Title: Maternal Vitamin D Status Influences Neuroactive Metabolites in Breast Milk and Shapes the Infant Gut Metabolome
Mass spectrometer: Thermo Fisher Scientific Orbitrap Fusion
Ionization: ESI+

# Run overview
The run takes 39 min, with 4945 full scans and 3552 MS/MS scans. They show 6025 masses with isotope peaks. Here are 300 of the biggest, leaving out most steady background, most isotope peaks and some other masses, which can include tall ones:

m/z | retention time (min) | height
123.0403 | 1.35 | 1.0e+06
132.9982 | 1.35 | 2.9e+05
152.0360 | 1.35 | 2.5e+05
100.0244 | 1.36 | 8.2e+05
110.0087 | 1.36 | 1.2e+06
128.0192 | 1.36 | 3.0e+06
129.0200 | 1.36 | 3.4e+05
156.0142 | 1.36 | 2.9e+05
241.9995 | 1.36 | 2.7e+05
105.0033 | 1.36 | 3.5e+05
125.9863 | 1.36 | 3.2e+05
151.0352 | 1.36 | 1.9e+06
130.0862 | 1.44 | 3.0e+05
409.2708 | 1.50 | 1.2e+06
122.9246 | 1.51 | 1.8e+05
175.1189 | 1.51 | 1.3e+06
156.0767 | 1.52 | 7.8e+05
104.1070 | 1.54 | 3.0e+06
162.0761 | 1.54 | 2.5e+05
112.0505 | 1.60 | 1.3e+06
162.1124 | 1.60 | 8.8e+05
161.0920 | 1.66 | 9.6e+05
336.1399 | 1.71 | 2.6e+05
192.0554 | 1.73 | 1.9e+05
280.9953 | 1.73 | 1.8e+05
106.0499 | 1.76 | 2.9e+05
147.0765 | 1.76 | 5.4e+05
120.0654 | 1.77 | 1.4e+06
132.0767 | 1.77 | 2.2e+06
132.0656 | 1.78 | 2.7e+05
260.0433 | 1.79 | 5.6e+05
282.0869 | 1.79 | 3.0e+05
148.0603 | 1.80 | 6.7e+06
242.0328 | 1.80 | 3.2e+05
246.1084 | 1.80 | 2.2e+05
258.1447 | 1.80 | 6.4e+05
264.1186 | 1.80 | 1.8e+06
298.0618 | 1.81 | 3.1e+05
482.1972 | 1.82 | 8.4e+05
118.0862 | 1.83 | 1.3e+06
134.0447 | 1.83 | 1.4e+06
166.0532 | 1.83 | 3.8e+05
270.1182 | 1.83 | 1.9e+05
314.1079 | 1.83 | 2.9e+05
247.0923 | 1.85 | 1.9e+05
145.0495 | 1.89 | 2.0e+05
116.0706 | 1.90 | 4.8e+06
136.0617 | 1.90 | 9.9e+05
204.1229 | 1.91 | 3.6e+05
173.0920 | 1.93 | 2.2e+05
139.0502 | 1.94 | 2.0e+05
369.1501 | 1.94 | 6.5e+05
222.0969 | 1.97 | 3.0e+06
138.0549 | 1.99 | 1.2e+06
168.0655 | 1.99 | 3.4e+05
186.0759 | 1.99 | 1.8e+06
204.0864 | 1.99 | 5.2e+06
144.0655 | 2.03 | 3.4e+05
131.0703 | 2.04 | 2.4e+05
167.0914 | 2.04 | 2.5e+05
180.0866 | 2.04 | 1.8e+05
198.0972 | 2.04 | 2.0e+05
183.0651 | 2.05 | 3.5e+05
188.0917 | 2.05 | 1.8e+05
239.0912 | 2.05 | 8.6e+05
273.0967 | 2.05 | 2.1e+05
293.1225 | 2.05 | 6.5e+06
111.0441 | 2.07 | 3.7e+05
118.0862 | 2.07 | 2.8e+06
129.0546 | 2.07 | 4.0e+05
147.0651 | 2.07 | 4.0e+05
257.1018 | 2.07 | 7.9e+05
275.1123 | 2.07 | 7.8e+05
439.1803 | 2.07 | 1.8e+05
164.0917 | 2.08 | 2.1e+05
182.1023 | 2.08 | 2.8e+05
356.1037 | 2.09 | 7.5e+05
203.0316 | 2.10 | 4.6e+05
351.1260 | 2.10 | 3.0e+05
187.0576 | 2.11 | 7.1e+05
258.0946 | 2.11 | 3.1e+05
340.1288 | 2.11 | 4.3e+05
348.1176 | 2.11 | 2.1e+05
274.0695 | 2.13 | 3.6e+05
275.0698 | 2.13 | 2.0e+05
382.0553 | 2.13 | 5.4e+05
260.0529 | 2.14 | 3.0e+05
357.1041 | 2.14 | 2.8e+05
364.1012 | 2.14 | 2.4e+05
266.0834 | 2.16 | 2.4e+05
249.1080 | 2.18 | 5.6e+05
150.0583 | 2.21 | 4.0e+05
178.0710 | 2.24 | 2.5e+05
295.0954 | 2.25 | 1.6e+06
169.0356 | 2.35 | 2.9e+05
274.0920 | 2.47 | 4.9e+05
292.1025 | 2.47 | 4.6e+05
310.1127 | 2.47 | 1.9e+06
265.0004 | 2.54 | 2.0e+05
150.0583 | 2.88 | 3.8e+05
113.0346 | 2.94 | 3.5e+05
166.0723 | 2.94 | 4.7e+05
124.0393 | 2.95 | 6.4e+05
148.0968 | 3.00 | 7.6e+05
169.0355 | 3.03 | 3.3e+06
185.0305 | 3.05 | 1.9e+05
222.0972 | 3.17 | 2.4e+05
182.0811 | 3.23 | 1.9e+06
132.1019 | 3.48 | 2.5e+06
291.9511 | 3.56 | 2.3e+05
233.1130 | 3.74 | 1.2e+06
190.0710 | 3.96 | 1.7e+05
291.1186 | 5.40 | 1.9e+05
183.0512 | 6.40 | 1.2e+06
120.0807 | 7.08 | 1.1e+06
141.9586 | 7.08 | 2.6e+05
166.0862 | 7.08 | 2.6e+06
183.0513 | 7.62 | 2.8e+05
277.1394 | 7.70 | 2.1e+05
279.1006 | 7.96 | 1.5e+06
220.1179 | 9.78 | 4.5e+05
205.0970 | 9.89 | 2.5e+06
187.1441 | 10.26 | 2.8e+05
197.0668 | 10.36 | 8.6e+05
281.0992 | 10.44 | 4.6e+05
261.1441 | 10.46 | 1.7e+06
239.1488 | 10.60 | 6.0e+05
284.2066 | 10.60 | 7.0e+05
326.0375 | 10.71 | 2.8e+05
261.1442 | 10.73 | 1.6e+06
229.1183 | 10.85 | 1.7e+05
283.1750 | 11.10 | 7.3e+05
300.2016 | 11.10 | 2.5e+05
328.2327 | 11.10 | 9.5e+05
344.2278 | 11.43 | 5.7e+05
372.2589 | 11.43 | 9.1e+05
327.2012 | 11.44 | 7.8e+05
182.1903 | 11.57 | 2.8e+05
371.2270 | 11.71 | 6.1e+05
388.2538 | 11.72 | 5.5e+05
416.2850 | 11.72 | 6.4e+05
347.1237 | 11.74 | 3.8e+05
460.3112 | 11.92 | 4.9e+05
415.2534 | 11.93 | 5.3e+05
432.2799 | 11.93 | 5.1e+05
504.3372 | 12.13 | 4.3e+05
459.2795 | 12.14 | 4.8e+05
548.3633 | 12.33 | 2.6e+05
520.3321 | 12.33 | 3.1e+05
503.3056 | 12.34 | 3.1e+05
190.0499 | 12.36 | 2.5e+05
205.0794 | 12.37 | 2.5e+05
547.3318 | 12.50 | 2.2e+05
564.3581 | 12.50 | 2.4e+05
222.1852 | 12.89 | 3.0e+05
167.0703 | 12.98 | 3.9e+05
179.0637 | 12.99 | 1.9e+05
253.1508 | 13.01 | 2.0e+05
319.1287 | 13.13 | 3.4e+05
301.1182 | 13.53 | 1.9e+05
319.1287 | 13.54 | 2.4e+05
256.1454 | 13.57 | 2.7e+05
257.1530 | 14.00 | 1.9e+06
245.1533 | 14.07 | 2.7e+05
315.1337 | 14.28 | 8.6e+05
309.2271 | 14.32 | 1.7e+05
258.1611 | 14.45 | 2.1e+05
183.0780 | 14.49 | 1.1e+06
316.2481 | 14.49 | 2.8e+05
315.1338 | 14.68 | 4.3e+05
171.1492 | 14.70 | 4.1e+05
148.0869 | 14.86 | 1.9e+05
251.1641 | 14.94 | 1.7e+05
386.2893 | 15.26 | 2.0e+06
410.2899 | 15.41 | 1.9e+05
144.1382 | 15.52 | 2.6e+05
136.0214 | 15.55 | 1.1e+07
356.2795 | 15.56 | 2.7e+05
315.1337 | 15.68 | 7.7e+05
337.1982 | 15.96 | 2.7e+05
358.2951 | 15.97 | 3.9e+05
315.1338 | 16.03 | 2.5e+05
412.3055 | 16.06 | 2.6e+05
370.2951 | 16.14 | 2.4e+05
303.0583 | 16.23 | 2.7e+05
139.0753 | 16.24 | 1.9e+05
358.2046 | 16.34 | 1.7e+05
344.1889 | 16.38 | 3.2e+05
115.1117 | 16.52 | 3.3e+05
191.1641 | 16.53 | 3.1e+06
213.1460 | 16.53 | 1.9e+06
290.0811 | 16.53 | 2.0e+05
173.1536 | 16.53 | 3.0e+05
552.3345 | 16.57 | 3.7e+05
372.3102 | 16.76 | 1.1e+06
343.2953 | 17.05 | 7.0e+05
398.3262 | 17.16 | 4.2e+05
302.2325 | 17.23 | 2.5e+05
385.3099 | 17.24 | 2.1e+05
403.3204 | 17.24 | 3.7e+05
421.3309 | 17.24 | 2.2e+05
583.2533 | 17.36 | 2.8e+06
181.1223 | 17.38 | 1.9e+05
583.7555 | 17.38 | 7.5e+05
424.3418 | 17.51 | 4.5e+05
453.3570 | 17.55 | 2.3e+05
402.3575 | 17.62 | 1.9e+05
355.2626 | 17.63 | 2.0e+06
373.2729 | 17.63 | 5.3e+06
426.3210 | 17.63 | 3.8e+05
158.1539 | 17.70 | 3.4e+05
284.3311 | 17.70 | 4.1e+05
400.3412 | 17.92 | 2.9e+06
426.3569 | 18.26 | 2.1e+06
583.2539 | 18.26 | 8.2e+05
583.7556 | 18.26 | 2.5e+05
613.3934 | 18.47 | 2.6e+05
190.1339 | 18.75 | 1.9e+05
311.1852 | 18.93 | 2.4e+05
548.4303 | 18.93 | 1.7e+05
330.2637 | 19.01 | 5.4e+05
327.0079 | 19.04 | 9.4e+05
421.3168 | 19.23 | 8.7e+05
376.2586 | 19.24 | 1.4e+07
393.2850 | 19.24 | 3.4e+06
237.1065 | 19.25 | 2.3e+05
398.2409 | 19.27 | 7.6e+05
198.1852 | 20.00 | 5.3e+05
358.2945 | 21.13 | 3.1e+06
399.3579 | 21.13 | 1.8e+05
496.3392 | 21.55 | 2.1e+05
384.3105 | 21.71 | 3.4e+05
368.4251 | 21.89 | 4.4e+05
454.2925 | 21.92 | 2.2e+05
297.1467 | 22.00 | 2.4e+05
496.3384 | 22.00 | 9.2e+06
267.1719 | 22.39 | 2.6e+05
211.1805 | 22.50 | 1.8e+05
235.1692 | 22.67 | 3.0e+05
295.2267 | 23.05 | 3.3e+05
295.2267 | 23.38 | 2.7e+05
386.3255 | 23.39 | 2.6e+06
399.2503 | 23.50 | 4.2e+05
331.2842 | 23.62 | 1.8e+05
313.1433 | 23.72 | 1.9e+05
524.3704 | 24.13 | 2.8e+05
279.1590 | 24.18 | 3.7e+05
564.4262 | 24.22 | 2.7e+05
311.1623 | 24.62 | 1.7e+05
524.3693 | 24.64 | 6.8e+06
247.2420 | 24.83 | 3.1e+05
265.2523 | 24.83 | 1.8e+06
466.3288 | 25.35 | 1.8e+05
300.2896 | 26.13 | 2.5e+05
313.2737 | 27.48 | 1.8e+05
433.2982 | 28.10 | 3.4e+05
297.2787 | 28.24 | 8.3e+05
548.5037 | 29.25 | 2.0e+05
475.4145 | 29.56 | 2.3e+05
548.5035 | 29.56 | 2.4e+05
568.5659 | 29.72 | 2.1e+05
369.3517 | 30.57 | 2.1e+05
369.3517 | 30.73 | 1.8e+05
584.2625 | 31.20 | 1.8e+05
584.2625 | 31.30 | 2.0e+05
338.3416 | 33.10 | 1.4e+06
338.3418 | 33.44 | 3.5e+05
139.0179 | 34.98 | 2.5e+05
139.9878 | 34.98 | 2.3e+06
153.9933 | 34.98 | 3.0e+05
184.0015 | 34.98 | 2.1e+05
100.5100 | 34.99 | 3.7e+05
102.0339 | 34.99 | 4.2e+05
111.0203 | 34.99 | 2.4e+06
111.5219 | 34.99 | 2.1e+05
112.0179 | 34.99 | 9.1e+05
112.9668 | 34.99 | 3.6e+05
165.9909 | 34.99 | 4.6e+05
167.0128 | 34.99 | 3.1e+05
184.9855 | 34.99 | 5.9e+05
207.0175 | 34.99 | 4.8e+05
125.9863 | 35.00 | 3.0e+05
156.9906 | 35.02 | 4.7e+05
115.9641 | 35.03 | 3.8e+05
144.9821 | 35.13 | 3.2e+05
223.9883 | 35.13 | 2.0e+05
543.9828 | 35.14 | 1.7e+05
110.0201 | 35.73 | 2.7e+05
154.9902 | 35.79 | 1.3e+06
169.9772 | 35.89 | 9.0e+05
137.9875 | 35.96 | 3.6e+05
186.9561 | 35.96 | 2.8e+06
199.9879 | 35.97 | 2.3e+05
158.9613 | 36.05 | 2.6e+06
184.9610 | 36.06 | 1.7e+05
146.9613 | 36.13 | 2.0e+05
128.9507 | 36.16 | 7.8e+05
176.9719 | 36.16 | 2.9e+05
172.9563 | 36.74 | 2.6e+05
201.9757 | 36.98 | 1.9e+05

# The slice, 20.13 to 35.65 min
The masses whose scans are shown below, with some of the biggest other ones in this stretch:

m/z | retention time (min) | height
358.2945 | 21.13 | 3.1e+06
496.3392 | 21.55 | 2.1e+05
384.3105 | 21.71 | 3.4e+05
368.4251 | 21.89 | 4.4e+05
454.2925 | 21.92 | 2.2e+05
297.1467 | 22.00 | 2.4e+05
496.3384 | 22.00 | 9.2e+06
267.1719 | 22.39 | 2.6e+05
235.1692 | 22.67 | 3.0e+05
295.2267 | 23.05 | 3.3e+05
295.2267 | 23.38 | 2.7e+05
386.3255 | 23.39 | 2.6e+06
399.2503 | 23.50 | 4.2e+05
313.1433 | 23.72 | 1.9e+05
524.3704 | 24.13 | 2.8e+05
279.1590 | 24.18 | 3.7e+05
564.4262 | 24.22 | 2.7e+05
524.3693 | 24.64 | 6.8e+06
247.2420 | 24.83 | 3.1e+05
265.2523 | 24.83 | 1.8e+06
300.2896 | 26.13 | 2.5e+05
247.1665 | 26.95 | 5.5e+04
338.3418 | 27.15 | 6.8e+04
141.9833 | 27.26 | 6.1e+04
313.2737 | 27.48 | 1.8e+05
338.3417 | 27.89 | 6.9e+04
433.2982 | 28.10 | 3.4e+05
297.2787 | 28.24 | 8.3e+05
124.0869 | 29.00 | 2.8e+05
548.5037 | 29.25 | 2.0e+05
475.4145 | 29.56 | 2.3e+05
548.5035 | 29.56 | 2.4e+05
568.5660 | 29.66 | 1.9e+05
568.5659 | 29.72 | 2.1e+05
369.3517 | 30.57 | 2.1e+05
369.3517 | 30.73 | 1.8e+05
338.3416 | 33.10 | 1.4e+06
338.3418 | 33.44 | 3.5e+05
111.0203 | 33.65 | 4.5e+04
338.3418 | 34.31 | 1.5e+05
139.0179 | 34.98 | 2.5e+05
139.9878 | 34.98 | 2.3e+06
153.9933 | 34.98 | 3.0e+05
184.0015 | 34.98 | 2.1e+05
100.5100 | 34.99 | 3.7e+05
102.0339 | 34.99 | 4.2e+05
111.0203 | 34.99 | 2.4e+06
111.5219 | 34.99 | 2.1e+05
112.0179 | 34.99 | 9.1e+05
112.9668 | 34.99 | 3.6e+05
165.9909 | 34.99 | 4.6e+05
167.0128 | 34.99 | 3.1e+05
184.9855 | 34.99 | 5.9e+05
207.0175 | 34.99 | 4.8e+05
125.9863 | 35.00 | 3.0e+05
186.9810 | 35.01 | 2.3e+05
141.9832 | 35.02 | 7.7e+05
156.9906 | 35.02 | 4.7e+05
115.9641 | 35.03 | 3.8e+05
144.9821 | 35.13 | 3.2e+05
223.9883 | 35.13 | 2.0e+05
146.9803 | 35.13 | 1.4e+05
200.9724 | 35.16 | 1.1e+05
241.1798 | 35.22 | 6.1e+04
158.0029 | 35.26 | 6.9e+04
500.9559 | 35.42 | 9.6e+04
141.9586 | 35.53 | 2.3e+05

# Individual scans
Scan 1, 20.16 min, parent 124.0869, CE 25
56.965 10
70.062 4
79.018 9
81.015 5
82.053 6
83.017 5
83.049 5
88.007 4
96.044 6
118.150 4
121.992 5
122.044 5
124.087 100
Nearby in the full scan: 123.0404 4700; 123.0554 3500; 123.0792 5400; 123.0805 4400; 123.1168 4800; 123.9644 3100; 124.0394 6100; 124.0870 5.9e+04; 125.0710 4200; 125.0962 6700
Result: Ion formula probably C6H10N3+. This scan alone may not settle the call.

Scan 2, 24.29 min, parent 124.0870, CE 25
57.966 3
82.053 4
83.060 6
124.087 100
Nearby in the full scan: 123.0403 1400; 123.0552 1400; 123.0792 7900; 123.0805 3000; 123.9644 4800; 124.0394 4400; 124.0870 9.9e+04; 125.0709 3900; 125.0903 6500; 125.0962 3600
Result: Ion formula C6H10N3+; adduct and structure open. (p = 0.99).
Assigned peaks:
  m/z 124.087 C6H10N3+ (precursor)
  m/z 83.060 C4H7N2+ (loss of C2H3N)

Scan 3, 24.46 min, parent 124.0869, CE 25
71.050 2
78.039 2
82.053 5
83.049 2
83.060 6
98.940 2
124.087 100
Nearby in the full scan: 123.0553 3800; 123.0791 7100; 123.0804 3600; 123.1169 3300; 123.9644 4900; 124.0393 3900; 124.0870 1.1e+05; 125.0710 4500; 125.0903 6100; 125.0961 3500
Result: Ion formula C6H10N3+; adduct and structure open. (p = 0.99).
Assigned peaks:
  m/z 124.087 C6H10N3+ (precursor)
  m/z 83.060 C4H7N2+ (loss of C2H3N)

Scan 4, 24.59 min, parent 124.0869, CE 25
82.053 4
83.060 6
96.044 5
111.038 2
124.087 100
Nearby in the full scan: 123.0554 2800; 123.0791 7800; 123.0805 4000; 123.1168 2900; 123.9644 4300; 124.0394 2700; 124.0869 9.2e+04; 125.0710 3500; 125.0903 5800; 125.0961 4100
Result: Ion formula C6H10N3+; adduct and structure open. (p = 1.00).
Assigned peaks:
  m/z 124.087 C6H10N3+ (precursor)
  m/z 83.060 C4H7N2+ (loss of C2H3N)

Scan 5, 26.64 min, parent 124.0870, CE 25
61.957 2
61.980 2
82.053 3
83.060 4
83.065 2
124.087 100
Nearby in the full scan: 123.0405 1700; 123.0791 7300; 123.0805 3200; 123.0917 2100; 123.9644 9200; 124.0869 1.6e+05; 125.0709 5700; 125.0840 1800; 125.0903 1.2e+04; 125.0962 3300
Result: Ion formula C6H10N3+; adduct and structure open. (p = 1.00).
Assigned peaks:
  m/z 124.087 C6H10N3+ (precursor)
  m/z 83.060 C4H7N2+ (loss of C2H3N)

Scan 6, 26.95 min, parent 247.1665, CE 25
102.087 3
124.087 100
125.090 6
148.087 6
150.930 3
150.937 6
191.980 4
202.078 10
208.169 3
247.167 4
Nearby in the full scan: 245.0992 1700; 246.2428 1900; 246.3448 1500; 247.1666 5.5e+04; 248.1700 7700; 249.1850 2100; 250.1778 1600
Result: Possibly a dimer of the ion at 124.087. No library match. Candidate ion formulas, none certain: C12H19N6+ 0.36. Small ions: 148.087 C8H10N3+, 124.087 C6H10N3+.

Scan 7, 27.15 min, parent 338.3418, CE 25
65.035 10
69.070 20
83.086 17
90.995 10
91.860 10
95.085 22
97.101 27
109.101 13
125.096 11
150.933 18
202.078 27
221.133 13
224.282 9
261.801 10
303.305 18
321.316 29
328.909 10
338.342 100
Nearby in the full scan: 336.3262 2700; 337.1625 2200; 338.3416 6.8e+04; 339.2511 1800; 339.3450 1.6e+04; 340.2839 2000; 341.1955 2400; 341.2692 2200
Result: Ion formula C22H44NO+; adduct and structure open. (p = 0.99).
Assigned peaks:
  m/z 338.342 C22H44NO+ (precursor)
  m/z 321.316 C22H41O+ (loss of NH3)
  m/z 303.305 C22H39+ (loss of H2O + NH3)
  m/z 125.096 C8H13O+
  m/z 109.101 C8H13+
  m/z 97.101 C7H13+
  m/z 95.085 C7H11+
  m/z 83.086 C6H11+
  m/z 69.070 C5H9+

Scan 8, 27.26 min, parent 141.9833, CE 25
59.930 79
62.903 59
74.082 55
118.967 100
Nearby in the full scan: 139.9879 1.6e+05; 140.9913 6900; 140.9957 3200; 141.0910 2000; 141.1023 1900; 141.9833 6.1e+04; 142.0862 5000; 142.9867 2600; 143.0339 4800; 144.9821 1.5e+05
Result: Reads as inorganic or metal-containing ion. (p = 0.65)

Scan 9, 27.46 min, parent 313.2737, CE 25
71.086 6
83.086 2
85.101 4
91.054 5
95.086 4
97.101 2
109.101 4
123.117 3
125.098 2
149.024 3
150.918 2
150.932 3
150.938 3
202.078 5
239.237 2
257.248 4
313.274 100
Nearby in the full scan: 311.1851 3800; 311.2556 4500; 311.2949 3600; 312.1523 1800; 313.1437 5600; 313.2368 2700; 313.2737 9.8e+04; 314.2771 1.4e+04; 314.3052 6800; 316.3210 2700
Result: Ion formula probably C19H37O3+. (p = 0.73).
Ranked candidates for C19H36O3 [M+H]+:
  11% Glycidyl Palmitate, CCCCCCCCCCCCCCCC(=O)OCC1CO1
  3% oxiran-2-ylmethyl 2-hexyldecanoate, CCCCCCCCC(CCCCCC)C(=O)OCC1CO1
  86% other
Assigned peaks:
  m/z 313.274 C19H37O3+ (precursor)
  m/z 257.248 C16H33O2+ (loss of C3H4O)
  m/z 239.237 C16H31O+ (loss of C3H6O2)
  m/z 123.117 C9H15+
  m/z 109.101 C8H13+
  m/z 97.101 C7H13+
  m/z 95.086 C7H11+
  m/z 91.054 C7H7+
  m/z 85.101 C6H13+
  m/z 83.086 C6H11+
  m/z 71.086 C5H11+

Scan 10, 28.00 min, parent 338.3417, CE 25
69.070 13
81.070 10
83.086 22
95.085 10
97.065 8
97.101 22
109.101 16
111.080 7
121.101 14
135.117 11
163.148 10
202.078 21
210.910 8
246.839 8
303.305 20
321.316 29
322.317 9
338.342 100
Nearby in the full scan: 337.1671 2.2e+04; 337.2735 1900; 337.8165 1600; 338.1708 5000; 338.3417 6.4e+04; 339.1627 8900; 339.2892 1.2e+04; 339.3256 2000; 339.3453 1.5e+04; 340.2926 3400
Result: Ion formula C22H44NO+; adduct and structure open. (p = 1.00). Class: Fatty Acyls.
Assigned peaks:
  m/z 338.342 C22H44NO+ (precursor)
  m/z 321.316 C22H41O+ (loss of NH3)
  m/z 303.305 C22H39+ (loss of H2O + NH3)
  m/z 163.148 C12H19+
  m/z 135.117 C10H15+
  m/z 121.101 C9H13+
  m/z 111.080 C7H11O+
  m/z 109.101 C8H13+
  m/z 97.101 C7H13+
  m/z 97.065 C6H9O+
  m/z 95.085 C7H11+
  m/z 83.086 C6H11+
  m/z 81.070 C6H9+
  m/z 69.070 C5H9+

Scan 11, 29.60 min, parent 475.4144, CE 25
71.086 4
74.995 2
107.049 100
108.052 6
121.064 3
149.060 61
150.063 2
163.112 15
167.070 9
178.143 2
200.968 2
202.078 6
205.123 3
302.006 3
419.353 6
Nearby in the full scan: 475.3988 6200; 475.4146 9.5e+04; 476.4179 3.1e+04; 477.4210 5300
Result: Ion formula C31H55O3+; adduct and structure open. (p = 1.00). Class: Fatty Acyls.
Assigned peaks:
  m/z 419.353 C27H47O3+ (loss of C4H8)
  m/z 167.070 C9H11O3+
  m/z 163.112 C11H15O+
  m/z 149.060 C9H9O2+
  m/z 107.049 C7H7O+
  m/z 71.086 C5H11+

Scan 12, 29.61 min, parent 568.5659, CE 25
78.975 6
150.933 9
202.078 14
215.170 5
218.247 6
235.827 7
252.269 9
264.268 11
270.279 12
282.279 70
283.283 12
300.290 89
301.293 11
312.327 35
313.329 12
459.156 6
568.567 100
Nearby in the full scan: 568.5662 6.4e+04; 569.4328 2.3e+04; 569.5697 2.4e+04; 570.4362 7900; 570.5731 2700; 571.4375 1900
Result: Ion formula C36H74NO3+; adduct and structure open. (p = 0.92).
Assigned peaks:
  m/z 568.567 C36H74NO3+ (precursor)
  m/z 312.327 C20H42NO+
  m/z 300.290 C18H38NO2+
  m/z 282.279 C18H36NO+
  m/z 270.279 C17H36NO+
  m/z 264.268 C18H34N+
  m/z 252.269 C17H34N+

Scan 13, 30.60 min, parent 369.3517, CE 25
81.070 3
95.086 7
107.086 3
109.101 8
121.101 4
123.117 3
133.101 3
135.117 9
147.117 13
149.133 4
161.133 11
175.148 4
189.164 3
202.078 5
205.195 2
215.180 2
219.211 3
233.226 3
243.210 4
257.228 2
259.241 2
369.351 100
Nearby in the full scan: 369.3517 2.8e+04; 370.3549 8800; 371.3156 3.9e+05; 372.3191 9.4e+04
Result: Ion formula C27H45+; adduct and structure open. (p = 1.00). Class: Steroids and steroid derivatives.
Assigned peaks:
  m/z 369.351 C27H45+ (precursor)
  m/z 259.241 C19H31+
  m/z 243.210 C18H27+
  m/z 233.226 C17H29+
  m/z 219.211 C16H27+
  m/z 215.180 C16H23+
  m/z 205.195 C15H25+
  m/z 189.164 C14H21+
  m/z 175.148 C13H19+
  m/z 161.133 C12H17+
  m/z 149.133 C11H17+
  m/z 147.117 C11H15+
  m/z 135.117 C10H15+
  m/z 133.101 C10H13+
  m/z 123.117 C9H15+
  m/z 121.101 C9H13+
  m/z 109.101 C8H13+
  m/z 107.086 C8H11+
  m/z 95.086 C7H11+
  m/z 81.070 C6H9+

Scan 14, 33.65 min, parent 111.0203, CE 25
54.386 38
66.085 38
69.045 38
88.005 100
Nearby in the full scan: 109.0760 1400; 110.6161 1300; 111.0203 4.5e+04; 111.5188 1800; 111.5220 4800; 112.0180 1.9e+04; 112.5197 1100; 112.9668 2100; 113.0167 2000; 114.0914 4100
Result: Ion formula probably C2H8O3P+. This scan alone may not settle the call. Much of the strong signal is not assigned to this ion.

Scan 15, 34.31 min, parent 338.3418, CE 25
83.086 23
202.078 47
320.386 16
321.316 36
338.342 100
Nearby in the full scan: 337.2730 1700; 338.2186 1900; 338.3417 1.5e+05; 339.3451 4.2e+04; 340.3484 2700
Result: Ion formula C22H44NO+; adduct and structure open.

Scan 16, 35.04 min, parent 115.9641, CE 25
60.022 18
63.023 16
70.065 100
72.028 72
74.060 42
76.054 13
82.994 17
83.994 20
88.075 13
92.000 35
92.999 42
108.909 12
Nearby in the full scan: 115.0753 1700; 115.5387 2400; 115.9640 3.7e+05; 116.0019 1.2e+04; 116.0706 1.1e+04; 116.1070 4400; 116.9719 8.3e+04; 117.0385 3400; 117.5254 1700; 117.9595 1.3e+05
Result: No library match. No confident formula.

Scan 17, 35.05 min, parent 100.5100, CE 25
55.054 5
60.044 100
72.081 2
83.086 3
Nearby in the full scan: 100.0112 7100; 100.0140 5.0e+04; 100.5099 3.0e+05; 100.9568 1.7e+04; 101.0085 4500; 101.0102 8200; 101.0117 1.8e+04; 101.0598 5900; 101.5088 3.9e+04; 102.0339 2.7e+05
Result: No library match. No confident formula.

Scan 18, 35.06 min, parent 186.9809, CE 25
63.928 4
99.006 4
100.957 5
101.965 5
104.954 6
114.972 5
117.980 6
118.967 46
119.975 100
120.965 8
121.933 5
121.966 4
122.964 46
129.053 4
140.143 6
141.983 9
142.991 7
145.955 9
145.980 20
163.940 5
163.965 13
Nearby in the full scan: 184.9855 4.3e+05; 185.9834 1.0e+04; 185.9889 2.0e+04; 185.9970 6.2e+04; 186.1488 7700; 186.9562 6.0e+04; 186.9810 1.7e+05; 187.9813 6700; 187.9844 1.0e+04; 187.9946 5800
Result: Reads as inorganic or metal-containing ion. (p = 0.80)

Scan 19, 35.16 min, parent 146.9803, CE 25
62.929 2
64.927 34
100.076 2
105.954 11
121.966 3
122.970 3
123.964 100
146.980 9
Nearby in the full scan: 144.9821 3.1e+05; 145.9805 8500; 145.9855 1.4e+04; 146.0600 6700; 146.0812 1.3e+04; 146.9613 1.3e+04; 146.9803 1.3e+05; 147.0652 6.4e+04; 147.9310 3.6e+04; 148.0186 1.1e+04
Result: Reads as inorganic or metal-containing ion. (p = 0.80)

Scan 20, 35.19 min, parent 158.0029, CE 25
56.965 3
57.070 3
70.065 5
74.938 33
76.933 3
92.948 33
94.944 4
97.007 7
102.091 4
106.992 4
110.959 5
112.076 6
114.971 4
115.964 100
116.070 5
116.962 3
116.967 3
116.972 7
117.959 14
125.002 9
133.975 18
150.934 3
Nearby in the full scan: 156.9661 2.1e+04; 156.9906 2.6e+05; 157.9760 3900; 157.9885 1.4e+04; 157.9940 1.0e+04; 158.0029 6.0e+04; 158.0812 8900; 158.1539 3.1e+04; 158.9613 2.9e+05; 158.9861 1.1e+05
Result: Reads as inorganic or metal-containing ion. (p = 0.80) The spectrum may be mixed.

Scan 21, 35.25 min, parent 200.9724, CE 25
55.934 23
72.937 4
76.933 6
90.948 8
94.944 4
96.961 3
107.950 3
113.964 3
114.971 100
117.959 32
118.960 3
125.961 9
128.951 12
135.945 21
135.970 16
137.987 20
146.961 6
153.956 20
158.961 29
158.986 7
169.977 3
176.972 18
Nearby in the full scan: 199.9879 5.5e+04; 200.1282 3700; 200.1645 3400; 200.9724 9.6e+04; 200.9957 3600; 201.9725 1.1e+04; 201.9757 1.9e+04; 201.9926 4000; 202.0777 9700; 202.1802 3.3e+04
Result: Reads as inorganic or metal-containing ion. (p = 0.80)

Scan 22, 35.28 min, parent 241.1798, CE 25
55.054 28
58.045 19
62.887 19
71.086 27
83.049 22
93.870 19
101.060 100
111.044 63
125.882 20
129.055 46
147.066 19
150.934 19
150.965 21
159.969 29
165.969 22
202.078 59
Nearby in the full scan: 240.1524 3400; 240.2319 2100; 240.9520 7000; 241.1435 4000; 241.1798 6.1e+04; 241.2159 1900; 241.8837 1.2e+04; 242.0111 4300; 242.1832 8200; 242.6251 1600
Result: Ion formula probably C14H25O3+. This scan alone may not settle the call. (p = 0.88).
Ranked candidates for C14H26O4 [M+H-H2O]+:
  15% Tetradecanedioic acid, O=C(O)CCCCCCCCCCCCC(=O)O
  85% other
Assigned peaks:
  m/z 129.055 C6H9O3+
  m/z 111.044 C6H7O2+
  m/z 101.060 C5H9O2+
  m/z 83.049 C5H7O+
  m/z 71.086 C5H11+
  m/z 55.054 C4H7+

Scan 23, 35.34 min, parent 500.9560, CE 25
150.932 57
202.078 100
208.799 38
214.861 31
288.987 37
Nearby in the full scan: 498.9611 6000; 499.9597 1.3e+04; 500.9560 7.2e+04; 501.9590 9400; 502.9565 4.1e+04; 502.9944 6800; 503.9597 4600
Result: Reads as inorganic or metal-containing ion. (p = 0.65)

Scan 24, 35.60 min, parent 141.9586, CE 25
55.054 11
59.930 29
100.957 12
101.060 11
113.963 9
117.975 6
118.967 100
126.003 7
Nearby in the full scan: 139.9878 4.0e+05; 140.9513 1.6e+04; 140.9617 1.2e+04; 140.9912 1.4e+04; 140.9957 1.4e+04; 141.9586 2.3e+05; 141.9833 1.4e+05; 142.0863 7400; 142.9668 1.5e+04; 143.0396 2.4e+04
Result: Reads as inorganic or metal-containing ion. (p = 0.80)

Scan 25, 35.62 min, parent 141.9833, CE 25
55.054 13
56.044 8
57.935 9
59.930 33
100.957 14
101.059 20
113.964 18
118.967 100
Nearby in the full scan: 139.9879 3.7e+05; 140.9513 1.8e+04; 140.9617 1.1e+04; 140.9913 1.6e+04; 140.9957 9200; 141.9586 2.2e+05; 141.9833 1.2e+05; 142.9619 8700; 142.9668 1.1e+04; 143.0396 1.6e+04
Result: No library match. No confident formula. The spectrum may be mixed.

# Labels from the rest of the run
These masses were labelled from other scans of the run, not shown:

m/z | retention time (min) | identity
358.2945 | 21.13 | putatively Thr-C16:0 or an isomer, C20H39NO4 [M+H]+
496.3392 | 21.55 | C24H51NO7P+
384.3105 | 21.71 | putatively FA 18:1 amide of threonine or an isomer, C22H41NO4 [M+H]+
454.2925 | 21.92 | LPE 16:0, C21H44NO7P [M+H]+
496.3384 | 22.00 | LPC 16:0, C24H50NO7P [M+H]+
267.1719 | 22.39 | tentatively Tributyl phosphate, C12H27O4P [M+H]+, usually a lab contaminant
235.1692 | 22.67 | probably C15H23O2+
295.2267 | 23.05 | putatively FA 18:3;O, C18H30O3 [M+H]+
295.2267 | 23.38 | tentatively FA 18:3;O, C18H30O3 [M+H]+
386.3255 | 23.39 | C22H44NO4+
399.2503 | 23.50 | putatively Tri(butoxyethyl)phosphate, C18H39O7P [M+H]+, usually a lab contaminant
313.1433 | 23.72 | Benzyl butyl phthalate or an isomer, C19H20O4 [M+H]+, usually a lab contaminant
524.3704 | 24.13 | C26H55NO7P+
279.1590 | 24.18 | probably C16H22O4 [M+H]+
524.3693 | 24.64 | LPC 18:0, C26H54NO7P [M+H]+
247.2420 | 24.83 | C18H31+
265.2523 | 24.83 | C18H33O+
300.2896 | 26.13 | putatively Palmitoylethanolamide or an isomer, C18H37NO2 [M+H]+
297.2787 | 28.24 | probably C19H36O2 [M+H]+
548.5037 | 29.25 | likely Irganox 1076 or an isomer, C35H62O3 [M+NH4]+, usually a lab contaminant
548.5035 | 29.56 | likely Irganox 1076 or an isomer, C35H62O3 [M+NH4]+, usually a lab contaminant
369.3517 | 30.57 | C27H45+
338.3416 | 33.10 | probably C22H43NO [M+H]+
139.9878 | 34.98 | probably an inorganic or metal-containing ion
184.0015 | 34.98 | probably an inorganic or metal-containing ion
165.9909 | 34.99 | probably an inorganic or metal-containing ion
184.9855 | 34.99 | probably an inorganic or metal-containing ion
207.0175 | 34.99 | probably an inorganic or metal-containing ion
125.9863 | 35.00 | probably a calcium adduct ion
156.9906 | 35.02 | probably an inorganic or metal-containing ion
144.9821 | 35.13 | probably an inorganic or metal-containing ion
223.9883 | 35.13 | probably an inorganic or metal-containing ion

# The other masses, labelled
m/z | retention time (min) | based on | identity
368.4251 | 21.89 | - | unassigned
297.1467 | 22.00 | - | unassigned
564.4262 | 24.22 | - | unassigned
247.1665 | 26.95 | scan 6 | unassigned
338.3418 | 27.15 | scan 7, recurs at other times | C22H44NO+ (perhaps background, or a peak's tail)
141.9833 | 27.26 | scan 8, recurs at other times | probably an inorganic or metal-containing ion (perhaps background, or a peak's tail)
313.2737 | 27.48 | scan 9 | tentatively C19H37O3+
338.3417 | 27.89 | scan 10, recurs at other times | C22H44NO+ (perhaps background, or a peak's tail)
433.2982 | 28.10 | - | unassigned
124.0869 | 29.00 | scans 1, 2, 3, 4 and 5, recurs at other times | tentatively C6H10N3+ (perhaps background, or a peak's tail)
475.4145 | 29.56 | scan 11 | C31H55O3+
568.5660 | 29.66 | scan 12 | C36H74NO3+
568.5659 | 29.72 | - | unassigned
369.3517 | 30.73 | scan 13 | C27H45+
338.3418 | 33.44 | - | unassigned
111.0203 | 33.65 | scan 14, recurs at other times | tentatively C2H8O3P+ (the spectrum may be mixed) (perhaps background, or a peak's tail)
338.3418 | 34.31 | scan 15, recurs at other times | probably C22H44NO+ (perhaps background, or a peak's tail)
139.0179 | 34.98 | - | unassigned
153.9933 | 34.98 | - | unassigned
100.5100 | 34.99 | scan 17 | unassigned
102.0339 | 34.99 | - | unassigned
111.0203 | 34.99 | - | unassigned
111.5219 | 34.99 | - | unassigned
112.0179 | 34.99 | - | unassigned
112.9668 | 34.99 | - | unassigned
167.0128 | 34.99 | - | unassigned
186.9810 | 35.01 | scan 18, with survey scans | probably an isotope peak of 184.9855
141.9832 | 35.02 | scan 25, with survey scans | probably an isotope peak of 139.9878
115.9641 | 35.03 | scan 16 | unassigned
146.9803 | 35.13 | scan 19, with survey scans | probably an isotope peak of 144.9821
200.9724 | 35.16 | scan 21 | probably an inorganic or metal-containing ion
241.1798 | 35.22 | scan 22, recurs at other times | tentatively C14H25O3+ (perhaps background, or a peak's tail)
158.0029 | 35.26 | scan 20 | probably an inorganic or metal-containing ion
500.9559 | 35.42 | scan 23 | probably an inorganic or metal-containing ion
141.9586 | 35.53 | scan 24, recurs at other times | probably an inorganic or metal-containing ion (perhaps background, or a peak's tail)